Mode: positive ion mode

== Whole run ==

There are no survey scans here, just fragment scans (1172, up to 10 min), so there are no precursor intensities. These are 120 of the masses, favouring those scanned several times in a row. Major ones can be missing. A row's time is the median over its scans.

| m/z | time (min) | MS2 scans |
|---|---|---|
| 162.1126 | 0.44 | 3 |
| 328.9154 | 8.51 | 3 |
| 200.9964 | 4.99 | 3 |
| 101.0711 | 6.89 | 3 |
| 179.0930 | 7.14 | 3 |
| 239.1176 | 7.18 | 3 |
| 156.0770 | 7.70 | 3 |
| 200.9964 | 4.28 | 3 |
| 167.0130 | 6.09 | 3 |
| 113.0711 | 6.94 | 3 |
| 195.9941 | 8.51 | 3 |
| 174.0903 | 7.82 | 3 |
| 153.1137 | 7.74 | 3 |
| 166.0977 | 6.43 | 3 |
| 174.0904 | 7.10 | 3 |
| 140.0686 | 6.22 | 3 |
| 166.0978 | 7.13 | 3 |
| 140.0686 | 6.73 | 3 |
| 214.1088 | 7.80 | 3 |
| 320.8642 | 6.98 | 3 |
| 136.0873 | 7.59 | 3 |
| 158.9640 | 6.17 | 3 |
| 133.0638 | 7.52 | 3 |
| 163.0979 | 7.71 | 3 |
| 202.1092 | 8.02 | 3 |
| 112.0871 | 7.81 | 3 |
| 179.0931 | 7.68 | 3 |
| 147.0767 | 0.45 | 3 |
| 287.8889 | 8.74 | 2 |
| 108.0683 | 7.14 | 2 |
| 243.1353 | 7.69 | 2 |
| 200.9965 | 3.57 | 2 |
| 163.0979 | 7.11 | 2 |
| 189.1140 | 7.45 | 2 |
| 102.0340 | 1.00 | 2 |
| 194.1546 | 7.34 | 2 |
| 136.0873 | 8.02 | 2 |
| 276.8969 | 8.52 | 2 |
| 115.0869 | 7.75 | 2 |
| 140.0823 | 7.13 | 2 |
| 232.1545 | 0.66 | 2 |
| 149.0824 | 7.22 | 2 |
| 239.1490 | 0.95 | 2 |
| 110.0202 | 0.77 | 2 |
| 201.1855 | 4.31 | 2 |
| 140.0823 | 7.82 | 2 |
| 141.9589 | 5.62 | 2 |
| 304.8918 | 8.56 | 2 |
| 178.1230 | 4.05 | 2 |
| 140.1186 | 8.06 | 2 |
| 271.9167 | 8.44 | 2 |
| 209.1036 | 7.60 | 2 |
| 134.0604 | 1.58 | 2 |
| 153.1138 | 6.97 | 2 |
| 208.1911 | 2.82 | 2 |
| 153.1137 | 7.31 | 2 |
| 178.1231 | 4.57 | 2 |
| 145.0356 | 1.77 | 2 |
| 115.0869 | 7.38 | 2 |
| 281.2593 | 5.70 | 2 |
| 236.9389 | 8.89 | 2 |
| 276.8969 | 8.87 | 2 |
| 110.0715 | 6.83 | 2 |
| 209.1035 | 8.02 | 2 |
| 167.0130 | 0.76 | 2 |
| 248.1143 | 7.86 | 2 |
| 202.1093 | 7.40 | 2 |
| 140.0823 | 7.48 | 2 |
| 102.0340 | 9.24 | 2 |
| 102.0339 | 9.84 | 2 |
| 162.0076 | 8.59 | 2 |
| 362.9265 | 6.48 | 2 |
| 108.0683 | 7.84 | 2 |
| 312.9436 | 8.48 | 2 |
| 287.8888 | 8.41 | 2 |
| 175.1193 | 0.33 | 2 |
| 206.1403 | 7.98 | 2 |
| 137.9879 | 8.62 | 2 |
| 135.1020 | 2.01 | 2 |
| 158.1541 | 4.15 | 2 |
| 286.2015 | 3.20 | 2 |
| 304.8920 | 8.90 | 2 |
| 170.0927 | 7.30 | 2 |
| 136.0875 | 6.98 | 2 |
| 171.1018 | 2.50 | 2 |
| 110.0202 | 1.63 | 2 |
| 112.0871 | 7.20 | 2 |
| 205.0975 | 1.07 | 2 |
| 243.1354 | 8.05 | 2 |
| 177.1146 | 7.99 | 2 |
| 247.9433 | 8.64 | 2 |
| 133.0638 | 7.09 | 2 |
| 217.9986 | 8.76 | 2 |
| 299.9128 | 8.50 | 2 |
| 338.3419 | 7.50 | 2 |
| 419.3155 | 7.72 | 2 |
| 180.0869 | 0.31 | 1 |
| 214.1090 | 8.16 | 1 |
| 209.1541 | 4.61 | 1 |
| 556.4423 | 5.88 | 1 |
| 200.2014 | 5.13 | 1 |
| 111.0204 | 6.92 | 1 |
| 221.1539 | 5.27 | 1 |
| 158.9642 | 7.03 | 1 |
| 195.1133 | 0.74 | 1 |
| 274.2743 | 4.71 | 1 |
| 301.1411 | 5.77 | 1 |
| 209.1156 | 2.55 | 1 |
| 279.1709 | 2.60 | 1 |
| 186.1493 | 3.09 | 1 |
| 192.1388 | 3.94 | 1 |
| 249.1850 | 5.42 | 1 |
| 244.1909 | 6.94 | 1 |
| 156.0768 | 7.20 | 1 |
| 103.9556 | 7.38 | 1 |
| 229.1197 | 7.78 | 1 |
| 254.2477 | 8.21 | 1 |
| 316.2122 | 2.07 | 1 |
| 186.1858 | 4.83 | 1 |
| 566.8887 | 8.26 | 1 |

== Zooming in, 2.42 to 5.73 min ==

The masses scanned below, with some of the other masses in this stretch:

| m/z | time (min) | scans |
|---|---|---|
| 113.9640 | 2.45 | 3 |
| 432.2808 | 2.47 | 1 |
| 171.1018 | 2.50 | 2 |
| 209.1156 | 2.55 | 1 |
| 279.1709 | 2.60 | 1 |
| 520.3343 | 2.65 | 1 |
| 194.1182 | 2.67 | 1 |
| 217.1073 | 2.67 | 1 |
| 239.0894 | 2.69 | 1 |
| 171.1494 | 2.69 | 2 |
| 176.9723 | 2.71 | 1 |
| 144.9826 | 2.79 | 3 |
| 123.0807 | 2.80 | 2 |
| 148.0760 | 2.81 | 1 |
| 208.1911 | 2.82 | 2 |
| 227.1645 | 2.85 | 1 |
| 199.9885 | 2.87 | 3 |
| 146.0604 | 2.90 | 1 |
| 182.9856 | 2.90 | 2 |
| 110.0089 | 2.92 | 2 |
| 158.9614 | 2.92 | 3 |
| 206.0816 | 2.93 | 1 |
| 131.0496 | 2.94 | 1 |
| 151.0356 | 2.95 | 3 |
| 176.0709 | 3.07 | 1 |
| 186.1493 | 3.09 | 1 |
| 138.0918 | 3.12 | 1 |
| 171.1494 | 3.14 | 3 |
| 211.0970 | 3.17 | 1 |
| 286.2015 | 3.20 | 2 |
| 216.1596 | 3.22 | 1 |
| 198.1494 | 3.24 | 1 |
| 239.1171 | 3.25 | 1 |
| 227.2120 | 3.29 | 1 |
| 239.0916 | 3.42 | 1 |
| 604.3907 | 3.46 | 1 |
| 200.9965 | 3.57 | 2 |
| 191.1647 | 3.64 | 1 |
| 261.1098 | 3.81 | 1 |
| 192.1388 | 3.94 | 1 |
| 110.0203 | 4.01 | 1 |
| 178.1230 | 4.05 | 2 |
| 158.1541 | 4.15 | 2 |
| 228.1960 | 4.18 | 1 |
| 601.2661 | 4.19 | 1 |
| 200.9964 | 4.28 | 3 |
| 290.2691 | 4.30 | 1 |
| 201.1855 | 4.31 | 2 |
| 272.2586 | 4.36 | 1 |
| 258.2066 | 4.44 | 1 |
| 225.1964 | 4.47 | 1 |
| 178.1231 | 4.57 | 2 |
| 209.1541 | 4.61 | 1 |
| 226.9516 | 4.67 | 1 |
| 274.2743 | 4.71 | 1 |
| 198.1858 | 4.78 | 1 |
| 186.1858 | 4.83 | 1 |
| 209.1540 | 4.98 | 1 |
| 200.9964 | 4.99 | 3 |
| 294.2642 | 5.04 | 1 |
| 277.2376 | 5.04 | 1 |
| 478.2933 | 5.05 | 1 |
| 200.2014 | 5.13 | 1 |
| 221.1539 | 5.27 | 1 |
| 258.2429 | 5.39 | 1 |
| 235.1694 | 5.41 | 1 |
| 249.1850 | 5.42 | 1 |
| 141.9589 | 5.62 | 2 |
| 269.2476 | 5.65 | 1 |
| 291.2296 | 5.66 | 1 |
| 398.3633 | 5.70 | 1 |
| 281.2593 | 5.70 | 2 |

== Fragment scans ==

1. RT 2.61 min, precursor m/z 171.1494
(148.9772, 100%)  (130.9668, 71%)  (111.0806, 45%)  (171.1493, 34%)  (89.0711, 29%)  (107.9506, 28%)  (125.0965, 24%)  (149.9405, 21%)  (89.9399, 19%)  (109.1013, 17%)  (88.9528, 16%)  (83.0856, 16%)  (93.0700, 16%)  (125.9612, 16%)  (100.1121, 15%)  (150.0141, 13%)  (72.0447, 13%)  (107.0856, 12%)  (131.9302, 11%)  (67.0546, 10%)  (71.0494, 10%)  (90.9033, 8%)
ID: Best ion formula, uncertain: C9H19N2O+. Much of the strong signal is not assigned to this ion.

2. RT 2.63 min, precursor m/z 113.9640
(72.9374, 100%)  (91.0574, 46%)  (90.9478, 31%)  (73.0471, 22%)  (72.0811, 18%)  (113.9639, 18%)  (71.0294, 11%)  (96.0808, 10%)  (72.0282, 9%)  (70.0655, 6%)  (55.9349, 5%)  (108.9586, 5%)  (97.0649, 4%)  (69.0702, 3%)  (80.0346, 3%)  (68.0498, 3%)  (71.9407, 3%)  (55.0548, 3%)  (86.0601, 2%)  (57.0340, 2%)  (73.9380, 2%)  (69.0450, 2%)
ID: Probably not a sample metabolite as such: iron adduct ion, FeC2H4NO+. Confidence 0.97.

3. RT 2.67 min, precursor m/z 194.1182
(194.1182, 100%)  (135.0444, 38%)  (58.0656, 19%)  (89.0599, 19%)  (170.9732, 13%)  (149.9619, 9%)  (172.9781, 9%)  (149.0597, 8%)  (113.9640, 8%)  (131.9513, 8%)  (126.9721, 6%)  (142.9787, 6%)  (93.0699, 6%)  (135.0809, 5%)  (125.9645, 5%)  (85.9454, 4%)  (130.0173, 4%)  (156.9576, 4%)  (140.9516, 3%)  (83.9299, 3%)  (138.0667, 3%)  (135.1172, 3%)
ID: C11H16NO2+; most likely C11H15NO2 as [M+H]+. No structure assigned. This scan alone may not settle the call. Confidence 0.82.
Peak assignments: 194.1182 precursor; 149.0597 C9H9O2+; 135.1172 C10H15+; 135.0809 C9H11O+; 135.0444 C8H7O2+; 93.0699 C7H9+; 58.0656 C3H8N+

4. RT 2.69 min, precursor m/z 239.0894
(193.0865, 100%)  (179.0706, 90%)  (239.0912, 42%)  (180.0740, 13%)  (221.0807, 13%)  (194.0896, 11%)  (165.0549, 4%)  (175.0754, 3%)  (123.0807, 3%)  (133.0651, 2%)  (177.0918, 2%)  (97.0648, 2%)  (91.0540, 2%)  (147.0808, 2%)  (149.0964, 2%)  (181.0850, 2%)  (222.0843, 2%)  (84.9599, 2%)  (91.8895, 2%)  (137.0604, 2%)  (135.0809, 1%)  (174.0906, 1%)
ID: The ion is C10H16NaO5+. This ion alone may not settle the call.

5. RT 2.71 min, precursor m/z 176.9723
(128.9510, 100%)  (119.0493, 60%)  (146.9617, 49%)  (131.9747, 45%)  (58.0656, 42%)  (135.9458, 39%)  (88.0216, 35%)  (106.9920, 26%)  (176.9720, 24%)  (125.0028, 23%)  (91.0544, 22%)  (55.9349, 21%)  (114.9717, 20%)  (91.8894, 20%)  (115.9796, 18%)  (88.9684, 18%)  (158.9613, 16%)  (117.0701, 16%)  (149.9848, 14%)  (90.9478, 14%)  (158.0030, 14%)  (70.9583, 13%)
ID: Likely inorganic or metal-containing ion. Confidence 0.80.

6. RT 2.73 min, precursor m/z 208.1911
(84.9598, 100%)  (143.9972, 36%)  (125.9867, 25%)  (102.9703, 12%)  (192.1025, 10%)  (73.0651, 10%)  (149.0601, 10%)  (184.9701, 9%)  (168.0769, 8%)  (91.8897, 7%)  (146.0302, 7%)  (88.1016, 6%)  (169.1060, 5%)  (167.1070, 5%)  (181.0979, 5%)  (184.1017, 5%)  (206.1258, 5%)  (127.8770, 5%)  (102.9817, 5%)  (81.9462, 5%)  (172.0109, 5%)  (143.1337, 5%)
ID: Best ion formula, uncertain: C10H26NO3+. This scan alone may not settle the call. Much of the strong signal is not assigned to this ion.

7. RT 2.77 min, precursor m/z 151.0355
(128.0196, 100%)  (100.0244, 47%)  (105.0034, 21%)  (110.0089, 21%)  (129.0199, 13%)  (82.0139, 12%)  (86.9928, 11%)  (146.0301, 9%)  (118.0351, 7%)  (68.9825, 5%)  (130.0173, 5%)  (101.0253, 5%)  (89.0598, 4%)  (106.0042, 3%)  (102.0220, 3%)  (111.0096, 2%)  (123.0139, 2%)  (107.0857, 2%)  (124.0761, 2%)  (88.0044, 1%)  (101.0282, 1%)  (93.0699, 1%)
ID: Probably not a sample metabolite as such: magnesium adduct ion, MgC5H7N2O2+. Confidence 0.79.

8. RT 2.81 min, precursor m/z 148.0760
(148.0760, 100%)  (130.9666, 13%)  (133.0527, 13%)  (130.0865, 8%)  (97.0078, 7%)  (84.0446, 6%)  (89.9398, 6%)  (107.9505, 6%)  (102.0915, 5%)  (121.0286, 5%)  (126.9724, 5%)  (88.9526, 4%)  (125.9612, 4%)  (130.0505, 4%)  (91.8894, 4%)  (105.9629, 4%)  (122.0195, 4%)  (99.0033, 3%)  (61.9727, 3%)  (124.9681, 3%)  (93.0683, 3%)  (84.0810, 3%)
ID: C9H10NO+; most likely C9H9NO as [M+H]+. No structure assigned.

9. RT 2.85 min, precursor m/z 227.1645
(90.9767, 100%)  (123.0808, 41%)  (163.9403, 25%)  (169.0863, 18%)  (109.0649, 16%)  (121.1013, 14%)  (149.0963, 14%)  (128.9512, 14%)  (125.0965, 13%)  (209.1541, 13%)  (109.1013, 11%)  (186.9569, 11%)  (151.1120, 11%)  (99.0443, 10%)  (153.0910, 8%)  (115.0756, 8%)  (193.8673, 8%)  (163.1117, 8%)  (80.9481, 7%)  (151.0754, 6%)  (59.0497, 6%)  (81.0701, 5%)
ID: The ion is C13H23O3+. Confidence 0.90.
Peak assignments: 209.1541 C13H21O2+; 169.0863 C9H13O3+; 163.1117 C11H15O+; 153.0910 C9H13O2+; 151.1120 C10H15O+; 149.0963 C10H13O+; 125.0965 C8H13O+; 123.0808 C8H11O+; 121.1013 C9H13+; 115.0756 C6H11O2+; 109.1013 C8H13+; 109.0649 C7H9O+; 99.0443 C5H7O2+; 81.0701 C6H9+; 59.0497 C3H7O+

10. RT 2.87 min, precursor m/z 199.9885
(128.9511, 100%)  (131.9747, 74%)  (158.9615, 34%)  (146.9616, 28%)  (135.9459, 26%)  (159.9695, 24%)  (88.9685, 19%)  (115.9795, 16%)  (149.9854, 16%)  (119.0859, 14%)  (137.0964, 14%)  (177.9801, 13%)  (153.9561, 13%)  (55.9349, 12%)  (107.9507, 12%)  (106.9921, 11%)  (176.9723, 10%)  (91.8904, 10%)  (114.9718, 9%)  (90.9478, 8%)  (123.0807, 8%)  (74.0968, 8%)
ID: Likely inorganic or metal-containing ion. Confidence 0.80.

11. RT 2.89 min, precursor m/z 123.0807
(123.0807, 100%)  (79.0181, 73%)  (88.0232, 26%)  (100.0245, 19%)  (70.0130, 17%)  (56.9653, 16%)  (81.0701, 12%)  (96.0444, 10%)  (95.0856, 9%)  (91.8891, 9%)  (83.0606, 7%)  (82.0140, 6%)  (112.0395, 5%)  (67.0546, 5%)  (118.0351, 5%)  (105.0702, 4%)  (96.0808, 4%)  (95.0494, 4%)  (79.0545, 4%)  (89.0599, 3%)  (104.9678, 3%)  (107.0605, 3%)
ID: C8H11O+; most likely C8H10O as [M+H]+. No structure assigned.

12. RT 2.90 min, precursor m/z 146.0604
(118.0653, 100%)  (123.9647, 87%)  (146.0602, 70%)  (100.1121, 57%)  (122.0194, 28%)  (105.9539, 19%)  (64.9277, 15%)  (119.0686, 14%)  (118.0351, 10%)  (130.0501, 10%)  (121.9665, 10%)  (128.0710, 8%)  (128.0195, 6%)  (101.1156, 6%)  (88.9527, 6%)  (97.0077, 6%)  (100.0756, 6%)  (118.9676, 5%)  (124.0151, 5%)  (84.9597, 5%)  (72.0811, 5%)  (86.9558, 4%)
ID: The ion is C9H8NO+. Much of the strong signal is not assigned to this ion.

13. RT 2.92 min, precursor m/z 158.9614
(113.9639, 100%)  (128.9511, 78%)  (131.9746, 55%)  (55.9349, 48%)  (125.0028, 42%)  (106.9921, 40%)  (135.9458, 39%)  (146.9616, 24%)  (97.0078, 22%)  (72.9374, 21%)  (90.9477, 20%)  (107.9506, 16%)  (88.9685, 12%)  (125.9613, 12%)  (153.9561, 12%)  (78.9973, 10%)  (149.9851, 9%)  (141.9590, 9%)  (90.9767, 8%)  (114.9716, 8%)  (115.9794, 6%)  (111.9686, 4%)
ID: Likely salt cluster ion. Confidence 0.80.

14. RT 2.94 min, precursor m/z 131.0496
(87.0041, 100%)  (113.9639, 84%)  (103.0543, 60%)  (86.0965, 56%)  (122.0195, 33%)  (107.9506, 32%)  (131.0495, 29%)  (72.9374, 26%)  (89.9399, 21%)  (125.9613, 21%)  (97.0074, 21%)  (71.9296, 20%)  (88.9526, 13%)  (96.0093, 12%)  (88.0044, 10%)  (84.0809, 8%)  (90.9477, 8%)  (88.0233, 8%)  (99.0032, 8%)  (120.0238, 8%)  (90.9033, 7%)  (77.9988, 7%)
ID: Mass differences fit CO to 103.0543. By mass alone: 103.0543 C8H7+, 84.0809 C5H10N+. Formula: undetermined. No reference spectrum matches.

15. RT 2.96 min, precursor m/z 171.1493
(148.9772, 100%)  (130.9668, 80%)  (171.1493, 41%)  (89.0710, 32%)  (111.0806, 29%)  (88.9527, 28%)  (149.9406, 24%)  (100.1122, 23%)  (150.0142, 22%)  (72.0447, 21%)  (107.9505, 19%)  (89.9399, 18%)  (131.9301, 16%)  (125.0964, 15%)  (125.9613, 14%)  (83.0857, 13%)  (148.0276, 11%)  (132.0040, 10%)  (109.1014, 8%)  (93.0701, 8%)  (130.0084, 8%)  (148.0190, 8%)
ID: Best ion formula, uncertain: C9H19N2O+. Much of the strong signal is not assigned to this ion.

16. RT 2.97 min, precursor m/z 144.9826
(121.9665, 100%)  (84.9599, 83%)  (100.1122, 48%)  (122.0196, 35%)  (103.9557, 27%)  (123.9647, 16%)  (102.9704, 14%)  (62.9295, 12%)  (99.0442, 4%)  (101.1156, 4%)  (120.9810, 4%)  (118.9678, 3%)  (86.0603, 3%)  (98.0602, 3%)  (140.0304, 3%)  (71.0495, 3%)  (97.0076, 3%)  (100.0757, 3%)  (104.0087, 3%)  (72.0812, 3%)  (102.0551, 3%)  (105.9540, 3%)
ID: Likely inorganic or metal-containing ion. Confidence 0.80.

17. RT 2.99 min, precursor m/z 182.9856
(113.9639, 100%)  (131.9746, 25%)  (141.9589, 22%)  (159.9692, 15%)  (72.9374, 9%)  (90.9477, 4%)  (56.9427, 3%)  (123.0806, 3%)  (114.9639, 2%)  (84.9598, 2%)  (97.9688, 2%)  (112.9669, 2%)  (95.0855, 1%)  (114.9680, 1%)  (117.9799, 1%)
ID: Likely inorganic or metal-containing ion. Confidence 0.80.

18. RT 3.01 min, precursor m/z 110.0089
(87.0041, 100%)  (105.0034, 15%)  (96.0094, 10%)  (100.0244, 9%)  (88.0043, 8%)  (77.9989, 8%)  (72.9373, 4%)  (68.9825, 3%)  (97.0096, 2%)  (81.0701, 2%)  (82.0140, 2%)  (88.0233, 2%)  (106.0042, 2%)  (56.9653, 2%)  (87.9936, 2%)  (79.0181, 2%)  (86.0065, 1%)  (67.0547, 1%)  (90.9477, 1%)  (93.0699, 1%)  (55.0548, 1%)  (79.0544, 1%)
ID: Probably not a sample metabolite as such: magnesium adduct ion, MgC3H4NO2+. Confidence 0.94.

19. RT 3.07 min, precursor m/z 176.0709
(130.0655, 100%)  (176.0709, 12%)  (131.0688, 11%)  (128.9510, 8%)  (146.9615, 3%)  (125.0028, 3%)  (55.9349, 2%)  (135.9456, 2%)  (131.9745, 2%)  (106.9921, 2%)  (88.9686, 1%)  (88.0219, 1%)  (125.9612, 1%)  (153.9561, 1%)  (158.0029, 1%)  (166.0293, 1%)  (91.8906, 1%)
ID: Likely Indole-3-acetic acid, O=C(O)Cc1c[nH]c2ccccc12 (C10H9NO2, [M+H]+). Confidence 0.80. Class: Indoles and derivatives.
Structure candidates for C10H9NO2 [M+H]+, most likely first: Indole-3-acetic acid, O=C(O)Cc1c[nH]c2ccccc12: 80%; not listed: 20%
Peak assignments: 176.0709 precursor; 130.0655 C9H8N+ indolylmethyl (quinolinium)

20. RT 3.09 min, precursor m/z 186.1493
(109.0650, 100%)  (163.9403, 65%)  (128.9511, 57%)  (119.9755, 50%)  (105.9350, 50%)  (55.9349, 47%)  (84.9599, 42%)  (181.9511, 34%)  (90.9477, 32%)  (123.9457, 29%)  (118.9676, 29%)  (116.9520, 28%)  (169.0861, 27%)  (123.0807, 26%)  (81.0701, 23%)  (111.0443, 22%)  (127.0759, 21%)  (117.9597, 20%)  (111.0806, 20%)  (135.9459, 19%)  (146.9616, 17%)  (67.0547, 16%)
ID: Best ion formula, uncertain: C10H20NO2+. Much of the strong signal is not assigned to this ion.

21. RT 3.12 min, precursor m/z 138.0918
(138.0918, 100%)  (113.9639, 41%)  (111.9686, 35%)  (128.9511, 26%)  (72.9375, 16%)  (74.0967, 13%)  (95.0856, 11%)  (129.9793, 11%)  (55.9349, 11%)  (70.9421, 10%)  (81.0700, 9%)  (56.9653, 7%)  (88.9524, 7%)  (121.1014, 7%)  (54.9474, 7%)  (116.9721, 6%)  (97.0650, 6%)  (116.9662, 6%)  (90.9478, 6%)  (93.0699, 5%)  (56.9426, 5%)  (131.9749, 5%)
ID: Best ion formula, uncertain: C8H12NO+. The call may need more than this one scan. Much of the strong signal is not assigned to this ion.

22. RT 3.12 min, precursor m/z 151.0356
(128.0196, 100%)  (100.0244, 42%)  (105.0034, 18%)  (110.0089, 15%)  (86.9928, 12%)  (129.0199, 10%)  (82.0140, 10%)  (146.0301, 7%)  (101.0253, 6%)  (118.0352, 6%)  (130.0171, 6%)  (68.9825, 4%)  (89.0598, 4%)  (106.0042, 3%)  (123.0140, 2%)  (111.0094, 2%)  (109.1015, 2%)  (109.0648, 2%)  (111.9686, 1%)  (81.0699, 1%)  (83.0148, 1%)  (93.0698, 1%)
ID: Probably not a sample metabolite as such: magnesium adduct ion, MgC5H7N2O2+. Confidence 0.79.

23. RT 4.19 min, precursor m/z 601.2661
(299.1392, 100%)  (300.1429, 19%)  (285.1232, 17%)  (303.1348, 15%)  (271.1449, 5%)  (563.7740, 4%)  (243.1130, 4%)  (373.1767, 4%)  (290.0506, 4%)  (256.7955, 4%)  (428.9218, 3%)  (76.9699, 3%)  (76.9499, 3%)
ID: C33H37N4O7+; most likely C33H36N4O7 as [M+H]+. No structure assigned. Confidence 0.93.
Peak assignments: 303.1348 C16H19N2O4+; 299.1392 C17H19N2O3+; 285.1232 C16H17N2O3+; 271.1449 C16H19N2O2+; 243.1130 C14H15N2O2+

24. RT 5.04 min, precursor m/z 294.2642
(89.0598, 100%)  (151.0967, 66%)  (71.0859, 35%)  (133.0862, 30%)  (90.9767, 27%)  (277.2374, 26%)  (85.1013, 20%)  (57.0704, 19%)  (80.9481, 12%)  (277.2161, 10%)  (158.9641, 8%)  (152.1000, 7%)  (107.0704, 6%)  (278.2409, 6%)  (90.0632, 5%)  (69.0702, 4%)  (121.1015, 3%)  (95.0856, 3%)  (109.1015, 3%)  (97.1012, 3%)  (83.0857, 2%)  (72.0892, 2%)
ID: C15H36NO4+; most likely C15H32O4 as [M+NH4]+. No structure assigned. Confidence 0.99. Class: Organooxygen compounds.
Structure candidates for C15H32O4 [M+NH4]+, most likely first: 2-[2-(2-nonoxyethoxy)ethoxy]ethanol, CCCCCCCCCOCCOCCOCCO: 49%; 2-[2-[2-(7-methyloctoxy)ethoxy]ethoxy]ethanol, CC(C)CCCCCCOCCOCCOCCO: 4%; 2-[2-[2-(6-methyloctoxy)ethoxy]ethoxy]ethanol, CCC(C)CCCCCOCCOCCOCCO: 4%; not listed: 43%
Peak assignments: 277.2374 C15H33O4+; 151.0967 C6H15O4+; 107.0704 C4H11O3+; 85.1013 C6H13+; 71.0859 C5H11+; 57.0704 C4H9+

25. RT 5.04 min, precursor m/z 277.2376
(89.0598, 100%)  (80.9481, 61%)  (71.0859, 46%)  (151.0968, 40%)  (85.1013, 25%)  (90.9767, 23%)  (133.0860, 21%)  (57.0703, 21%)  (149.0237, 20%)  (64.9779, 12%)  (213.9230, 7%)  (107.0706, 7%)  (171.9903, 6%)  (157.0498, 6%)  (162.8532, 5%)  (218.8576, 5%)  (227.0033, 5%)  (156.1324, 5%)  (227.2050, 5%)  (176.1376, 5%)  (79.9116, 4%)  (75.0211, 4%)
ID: Elutes with scan 24, and together they fit one molecule, C15H32O4, as [M+NH4]+ there and [M+H]+ here. [M+H]+ of C15H32O4; best candidate, uncertain: 2-[2-(2-nonoxyethoxy)ethoxy]ethanol, CCCCCCCCCOCCOCCOCCO. Confidence 0.69. Class: Organooxygen compounds.
Structure candidates for C15H32O4 [M+H]+, most likely first: 2-[2-(2-nonoxyethoxy)ethoxy]ethanol, CCCCCCCCCOCCOCCOCCO: 69%; not listed: 31%
Peak assignments: 151.0968 C6H15O4+; 107.0706 C4H11O3+; 85.1013 C6H13+; 71.0859 C5H11+; 57.0703 C4H9+

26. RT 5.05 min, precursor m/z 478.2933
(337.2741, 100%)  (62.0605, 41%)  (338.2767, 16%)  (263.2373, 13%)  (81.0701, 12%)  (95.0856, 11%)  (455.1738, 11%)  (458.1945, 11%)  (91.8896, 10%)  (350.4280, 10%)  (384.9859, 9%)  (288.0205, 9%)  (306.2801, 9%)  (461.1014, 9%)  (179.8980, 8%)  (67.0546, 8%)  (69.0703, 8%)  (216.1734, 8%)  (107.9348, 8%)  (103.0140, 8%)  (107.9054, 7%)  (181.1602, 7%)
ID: Level 3: LPE 18:2 | C23H44NO7P | [M+H]+.
Peak assignments: 337.2741 C21H37O3+; 306.2801 C20H36NO+; 263.2373 C18H31O+; 95.0856 C7H11+; 81.0701 C6H9+; 69.0703 C5H9+; 67.0546 C5H7+; 62.0605 C2H8NO+

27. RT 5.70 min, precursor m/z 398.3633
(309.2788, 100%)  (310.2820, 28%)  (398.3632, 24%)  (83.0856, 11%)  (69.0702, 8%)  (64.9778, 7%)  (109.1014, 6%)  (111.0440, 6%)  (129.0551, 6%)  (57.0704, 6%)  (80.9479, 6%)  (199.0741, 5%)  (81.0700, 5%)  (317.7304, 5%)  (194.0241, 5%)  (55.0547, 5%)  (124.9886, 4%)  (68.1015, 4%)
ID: The ion is C24H48NO3+. Confidence 1.00.
Structure candidates for C24H48NO3 [M]+, most likely first: CCCCCCCCC=CCCCCCCCC(=O)OCC[N+](C)(C)CCO: 46%; not listed: 54%
Peak assignments: 398.3632 precursor; 309.2788 C20H37O2+; 129.0551 C6H9O3+; 111.0440 C6H7O2+; 109.1014 C8H13+; 83.0856 C6H11+; 81.0700 C6H9+; 69.0702 C5H9+; 57.0704 C4H9+; 55.0547 C4H7+

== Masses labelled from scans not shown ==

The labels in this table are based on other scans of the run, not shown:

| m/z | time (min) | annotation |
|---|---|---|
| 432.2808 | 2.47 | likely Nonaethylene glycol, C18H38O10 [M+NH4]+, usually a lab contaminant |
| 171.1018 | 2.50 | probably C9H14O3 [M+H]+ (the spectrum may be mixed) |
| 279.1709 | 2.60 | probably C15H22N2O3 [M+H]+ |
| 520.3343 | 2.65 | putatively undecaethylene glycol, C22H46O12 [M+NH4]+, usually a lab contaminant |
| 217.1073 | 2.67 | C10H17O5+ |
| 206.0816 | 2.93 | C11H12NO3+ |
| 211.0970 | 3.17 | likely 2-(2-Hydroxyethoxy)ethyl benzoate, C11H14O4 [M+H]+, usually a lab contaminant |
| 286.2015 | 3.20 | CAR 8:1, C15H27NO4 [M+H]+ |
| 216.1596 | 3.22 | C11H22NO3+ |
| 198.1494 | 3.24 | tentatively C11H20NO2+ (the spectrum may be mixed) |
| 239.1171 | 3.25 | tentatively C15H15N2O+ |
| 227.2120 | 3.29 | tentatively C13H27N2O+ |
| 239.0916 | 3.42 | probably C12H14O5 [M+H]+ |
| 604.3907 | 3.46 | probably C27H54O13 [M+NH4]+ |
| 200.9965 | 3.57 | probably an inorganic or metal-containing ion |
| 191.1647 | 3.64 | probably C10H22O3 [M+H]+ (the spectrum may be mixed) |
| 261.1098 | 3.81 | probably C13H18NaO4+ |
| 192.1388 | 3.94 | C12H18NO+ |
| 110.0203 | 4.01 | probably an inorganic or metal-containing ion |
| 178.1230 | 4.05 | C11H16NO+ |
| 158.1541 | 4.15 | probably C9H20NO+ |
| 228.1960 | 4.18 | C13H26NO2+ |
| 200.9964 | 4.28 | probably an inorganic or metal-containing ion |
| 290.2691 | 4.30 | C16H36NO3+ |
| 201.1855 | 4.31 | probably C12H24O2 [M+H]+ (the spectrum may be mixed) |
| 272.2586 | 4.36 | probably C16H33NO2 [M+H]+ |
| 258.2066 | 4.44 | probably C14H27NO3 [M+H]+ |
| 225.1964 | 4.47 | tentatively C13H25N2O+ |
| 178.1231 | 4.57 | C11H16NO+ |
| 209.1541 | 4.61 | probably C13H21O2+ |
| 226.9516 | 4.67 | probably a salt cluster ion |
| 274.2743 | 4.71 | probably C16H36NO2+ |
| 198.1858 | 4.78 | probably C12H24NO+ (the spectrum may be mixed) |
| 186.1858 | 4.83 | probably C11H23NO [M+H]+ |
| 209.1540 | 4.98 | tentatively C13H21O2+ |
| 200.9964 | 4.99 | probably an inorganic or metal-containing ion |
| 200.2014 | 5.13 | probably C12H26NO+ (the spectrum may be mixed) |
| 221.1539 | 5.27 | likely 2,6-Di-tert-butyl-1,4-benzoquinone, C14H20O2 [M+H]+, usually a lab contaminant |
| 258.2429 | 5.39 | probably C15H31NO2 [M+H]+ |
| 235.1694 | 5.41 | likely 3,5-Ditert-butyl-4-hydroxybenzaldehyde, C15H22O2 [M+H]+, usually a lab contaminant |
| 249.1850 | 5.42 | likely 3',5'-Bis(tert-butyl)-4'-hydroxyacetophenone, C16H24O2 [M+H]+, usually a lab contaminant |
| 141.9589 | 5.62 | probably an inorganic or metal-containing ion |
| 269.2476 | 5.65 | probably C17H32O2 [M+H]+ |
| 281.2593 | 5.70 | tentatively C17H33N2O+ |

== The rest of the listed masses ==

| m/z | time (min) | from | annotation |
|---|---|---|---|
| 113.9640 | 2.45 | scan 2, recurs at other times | probably an iron adduct ion (perhaps background, or a peak's tail) |
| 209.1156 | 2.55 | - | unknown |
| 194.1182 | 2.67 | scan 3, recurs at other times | probably C11H15NO2 [M+H]+ (perhaps background, or a peak's tail) |
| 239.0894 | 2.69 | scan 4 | probably C10H16NaO5+ |
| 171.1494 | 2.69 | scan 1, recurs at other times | tentatively C9H19N2O+ (the spectrum may be mixed) (perhaps background, or a peak's tail) |
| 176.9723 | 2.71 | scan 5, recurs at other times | probably an inorganic or metal-containing ion (perhaps background, or a peak's tail) |
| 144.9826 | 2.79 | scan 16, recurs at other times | probably an inorganic or metal-containing ion (perhaps background, or a peak's tail) |
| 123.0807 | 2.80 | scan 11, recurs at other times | probably C8H10O [M+H]+ (perhaps background, or a peak's tail) |
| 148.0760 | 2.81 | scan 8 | probably C9H9NO [M+H]+ |
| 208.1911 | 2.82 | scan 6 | tentatively C10H26NO3+ (the spectrum may be mixed) |
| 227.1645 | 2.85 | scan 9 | C13H23O3+ |
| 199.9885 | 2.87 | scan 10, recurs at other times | probably an inorganic or metal-containing ion (perhaps background, or a peak's tail) |
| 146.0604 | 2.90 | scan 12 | probably C9H8NO+ (the spectrum may be mixed) |
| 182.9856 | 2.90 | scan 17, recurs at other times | probably an inorganic or metal-containing ion (perhaps background, or a peak's tail) |
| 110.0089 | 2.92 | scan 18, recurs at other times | probably a magnesium adduct ion (perhaps background, or a peak's tail) |
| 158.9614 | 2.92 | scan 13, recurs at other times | probably a salt cluster ion (perhaps background, or a peak's tail) |
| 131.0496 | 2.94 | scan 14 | unknown |
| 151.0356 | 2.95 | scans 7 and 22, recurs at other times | probably a magnesium adduct ion (perhaps background, or a peak's tail) |
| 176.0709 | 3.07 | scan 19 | likely Indole-3-acetic acid, C10H9NO2 [M+H]+ |
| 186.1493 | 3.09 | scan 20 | tentatively C10H20NO2+ (the spectrum may be mixed) |
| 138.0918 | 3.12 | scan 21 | tentatively C8H12NO+ (the spectrum may be mixed) |
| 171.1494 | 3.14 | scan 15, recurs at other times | tentatively C9H19N2O+ (the spectrum may be mixed) (perhaps background, or a peak's tail) |
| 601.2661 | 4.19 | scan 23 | probably C33H36N4O7 [M+H]+ |
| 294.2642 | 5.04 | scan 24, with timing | probably [M+NH4]+ of the molecule that gives 277.2376 (tentatively 2-[2-(2-nonoxyethoxy)ethoxy]ethanol), usually a lab contaminant |
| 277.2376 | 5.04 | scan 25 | tentatively 2-[2-(2-nonoxyethoxy)ethoxy]ethanol, C15H32O4 [M+H]+, usually a lab contaminant |
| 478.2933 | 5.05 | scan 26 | LPE 18:2, C23H44NO7P [M+H]+ |
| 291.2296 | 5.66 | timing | probably [M+Na]+ of the molecule that gives 269.2476 (C17H32O2) |
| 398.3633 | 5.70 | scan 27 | C24H48NO3+ |

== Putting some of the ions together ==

- At 5.04 min, 2 masses probably come from one molecule, tentatively 2-[2-(2-nonoxyethoxy)ethoxy]ethanol (C15H32O4), usually a lab contaminant: 277.2376 [M+H]+ and 294.2642 [M+NH4]+.
- At 5.65 min, 2 masses probably come from one molecule, C17H32O2: 269.2476 [M+H]+ and 291.2296 [M+Na]+.